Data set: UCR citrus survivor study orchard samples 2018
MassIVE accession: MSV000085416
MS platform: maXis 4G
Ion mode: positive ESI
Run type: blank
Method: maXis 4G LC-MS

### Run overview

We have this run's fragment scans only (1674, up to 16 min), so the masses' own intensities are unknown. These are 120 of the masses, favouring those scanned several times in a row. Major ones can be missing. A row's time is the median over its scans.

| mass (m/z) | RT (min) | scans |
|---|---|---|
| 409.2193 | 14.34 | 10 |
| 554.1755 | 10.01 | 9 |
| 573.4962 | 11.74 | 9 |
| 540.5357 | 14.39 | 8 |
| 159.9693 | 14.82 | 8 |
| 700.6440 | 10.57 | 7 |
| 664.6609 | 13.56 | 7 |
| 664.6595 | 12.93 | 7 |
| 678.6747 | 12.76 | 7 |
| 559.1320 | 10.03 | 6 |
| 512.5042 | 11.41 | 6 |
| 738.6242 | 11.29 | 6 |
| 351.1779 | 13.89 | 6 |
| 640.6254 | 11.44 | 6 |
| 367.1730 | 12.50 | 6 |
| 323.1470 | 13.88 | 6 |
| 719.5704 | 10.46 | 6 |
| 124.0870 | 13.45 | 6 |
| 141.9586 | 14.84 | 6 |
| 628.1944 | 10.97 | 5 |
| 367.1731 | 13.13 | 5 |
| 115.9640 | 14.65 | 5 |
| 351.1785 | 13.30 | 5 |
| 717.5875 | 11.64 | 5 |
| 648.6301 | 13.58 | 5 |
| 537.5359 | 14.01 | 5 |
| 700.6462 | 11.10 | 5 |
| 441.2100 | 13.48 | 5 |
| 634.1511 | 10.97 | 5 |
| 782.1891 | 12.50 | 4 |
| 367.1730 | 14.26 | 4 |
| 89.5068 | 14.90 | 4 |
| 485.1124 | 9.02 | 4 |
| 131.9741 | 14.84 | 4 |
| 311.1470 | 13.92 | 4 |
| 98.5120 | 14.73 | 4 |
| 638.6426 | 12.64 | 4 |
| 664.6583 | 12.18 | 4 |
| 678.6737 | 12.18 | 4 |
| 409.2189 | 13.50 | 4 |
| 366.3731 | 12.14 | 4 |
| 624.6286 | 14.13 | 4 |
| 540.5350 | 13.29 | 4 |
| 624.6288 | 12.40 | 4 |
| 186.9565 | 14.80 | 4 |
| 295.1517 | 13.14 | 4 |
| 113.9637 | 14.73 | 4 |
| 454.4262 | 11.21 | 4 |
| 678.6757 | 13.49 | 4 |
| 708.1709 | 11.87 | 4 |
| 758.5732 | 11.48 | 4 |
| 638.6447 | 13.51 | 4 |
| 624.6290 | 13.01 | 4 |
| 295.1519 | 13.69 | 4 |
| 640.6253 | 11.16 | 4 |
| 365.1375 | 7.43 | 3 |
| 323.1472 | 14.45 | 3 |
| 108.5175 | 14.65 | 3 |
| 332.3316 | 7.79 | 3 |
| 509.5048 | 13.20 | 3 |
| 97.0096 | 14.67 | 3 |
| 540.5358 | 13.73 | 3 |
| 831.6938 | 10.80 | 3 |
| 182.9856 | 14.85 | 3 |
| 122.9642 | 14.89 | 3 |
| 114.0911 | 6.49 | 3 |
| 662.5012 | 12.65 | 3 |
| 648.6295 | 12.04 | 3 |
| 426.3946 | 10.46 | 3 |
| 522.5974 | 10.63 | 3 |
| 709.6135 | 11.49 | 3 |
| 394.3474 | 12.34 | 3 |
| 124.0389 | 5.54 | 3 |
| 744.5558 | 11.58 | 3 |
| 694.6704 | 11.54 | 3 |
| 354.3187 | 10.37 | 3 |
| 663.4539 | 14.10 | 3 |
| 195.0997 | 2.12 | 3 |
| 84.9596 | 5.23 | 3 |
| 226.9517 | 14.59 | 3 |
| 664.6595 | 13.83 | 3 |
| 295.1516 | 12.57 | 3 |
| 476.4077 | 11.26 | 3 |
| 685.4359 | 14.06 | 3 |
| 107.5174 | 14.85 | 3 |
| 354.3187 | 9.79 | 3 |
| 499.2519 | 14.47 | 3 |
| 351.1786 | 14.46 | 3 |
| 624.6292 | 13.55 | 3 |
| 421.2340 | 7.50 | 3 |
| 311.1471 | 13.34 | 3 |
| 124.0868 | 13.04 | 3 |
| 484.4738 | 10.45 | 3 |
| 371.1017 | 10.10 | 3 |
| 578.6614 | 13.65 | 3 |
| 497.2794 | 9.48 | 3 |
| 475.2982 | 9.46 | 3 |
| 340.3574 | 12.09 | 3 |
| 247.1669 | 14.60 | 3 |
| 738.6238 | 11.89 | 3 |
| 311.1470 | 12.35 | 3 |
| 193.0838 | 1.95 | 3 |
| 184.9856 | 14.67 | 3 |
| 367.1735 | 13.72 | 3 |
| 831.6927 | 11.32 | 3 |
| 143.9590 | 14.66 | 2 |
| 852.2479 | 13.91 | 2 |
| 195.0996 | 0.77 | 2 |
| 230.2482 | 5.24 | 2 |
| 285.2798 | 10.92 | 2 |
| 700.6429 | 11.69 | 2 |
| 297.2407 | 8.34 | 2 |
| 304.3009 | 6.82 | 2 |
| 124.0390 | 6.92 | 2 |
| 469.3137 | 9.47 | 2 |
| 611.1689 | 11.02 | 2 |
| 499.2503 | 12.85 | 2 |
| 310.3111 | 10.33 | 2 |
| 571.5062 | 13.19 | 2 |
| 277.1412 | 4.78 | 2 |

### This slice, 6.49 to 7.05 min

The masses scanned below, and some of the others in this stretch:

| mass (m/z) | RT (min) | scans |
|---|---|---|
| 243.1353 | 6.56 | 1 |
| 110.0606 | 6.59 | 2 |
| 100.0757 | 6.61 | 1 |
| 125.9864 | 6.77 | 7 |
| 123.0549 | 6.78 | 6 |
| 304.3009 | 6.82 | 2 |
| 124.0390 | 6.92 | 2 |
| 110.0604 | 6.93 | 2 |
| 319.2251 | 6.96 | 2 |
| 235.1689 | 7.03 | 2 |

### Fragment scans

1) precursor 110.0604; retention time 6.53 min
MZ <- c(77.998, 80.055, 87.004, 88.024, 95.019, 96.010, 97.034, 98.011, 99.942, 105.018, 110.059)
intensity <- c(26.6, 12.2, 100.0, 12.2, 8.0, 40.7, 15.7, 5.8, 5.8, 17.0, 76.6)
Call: Tentative composition C6H8NO+. The call may need more than this one scan. Some main peaks are unassigned, so the spectrum may be mixed.

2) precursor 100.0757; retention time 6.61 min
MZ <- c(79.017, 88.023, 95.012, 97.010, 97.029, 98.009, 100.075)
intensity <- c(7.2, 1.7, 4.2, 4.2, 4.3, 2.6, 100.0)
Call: Tentative composition C5H10NO+.

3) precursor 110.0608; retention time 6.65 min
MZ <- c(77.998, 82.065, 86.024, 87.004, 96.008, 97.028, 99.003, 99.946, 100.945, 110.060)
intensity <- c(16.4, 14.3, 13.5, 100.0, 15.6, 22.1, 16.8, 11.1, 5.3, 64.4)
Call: Tentative composition C6H8NO+. Some main peaks are unassigned, so the spectrum may be mixed.

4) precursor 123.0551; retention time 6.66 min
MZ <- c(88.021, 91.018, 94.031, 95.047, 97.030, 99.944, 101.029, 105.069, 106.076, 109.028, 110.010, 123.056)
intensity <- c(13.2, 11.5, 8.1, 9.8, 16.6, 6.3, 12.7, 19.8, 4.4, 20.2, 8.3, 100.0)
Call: Tentative composition C6H7N2O+.

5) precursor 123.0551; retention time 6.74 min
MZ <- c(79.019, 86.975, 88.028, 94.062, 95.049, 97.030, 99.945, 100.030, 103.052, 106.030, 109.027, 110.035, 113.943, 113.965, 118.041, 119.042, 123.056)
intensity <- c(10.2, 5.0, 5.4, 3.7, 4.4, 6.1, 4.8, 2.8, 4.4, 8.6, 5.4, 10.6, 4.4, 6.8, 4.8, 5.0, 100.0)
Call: Tentative composition C6H7N2O+.

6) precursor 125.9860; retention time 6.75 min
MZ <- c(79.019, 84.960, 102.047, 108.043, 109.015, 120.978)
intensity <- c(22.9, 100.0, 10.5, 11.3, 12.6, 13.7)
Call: Likely inorganic or metal-containing ion. This scan alone may not settle the call.

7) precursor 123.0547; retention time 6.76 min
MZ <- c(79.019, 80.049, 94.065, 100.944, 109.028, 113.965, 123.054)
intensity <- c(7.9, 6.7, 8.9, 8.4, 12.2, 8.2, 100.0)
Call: Tentative composition C6H7N2O+. This scan alone may not settle the call.

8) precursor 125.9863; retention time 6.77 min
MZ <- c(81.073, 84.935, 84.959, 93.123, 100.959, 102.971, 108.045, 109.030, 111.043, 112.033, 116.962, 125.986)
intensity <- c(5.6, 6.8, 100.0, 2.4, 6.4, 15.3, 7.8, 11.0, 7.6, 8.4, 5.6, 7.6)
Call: Likely calcium adduct ion: CaC3H4NO2+.

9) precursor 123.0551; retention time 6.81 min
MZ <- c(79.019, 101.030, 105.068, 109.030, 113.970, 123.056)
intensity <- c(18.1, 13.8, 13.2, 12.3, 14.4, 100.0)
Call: Tentative composition C6H7N2O+. This scan alone may not settle the call.

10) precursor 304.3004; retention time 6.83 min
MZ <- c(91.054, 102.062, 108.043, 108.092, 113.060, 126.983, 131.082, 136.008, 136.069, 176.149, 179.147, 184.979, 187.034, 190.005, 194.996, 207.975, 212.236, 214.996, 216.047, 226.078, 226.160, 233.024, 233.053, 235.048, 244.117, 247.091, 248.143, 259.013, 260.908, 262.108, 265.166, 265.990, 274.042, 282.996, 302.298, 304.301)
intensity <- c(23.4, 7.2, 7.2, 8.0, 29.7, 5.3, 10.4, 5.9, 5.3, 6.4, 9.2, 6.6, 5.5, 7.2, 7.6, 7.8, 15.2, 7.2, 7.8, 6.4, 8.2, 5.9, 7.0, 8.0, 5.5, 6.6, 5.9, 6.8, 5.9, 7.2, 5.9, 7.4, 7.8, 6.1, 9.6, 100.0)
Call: Tentative composition C21H38N+.

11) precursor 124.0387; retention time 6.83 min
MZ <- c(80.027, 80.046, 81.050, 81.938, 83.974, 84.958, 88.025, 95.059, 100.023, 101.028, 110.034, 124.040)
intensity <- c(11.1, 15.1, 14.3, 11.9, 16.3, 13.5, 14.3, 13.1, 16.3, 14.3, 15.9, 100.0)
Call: Tentative composition C6H6NO2+. This scan alone may not settle the call.

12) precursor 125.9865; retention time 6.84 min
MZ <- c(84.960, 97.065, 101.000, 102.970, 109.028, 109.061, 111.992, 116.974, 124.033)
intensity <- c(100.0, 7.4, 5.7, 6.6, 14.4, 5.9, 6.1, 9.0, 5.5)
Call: Likely inorganic or metal-containing ion. This scan alone may not settle the call.

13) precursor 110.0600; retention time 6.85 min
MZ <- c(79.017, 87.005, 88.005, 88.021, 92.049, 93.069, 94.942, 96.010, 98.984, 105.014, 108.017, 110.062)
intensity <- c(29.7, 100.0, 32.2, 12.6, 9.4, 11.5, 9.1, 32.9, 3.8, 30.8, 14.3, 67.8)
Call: Neutral losses: CH5N to 79.017. Small ions: 92.049 C6H6N+, 79.017 C5H3O+.

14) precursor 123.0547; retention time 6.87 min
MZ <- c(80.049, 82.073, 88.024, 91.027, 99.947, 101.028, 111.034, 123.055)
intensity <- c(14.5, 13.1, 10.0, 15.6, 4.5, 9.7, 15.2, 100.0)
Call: Tentative composition C6H7N2O+. This scan alone may not settle the call.

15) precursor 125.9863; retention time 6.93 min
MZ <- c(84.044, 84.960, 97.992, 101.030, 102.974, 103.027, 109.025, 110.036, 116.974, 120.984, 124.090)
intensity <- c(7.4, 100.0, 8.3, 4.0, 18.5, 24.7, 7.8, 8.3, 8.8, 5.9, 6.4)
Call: Likely calcium adduct ion: CaC3H4NO2+.

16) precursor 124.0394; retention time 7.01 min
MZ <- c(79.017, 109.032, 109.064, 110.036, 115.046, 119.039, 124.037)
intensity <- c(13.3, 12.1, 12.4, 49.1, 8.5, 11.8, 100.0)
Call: Neutral losses: CH3NO to 79.017. Small ions: 79.017 C5H3O+. Candidate ion formulas, none certain: C6H6NO2+ 0.66.

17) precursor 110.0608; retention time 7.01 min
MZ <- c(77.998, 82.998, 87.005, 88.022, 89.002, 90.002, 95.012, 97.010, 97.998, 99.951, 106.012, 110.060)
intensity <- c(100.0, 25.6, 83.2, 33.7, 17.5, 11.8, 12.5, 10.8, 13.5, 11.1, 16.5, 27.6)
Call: Tentative composition C6H8NO+. This scan alone may not settle the call. Some main peaks are unassigned, so the spectrum may be mixed.

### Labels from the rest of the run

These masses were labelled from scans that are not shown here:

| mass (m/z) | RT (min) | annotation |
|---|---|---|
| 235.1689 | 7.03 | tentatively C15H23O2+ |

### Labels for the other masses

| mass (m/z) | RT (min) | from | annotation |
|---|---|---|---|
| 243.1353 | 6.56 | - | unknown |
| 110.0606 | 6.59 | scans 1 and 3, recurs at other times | tentatively C6H8NO+ (the spectrum may be mixed) (perhaps background, or a peak's tail) |
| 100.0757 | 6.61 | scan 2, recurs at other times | tentatively C5H10NO+ (perhaps background, or a peak's tail) |
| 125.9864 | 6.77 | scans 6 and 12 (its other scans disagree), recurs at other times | probably an inorganic or metal-containing ion (perhaps background, or a peak's tail) |
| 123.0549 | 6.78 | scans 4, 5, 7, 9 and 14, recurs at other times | tentatively C6H7N2O+ (perhaps background, or a peak's tail) |
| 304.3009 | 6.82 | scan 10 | tentatively C21H38N+ |
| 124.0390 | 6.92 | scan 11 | tentatively C6H6NO2+ |
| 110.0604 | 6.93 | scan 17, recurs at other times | tentatively C6H8NO+ (the spectrum may be mixed) (perhaps background, or a peak's tail) |
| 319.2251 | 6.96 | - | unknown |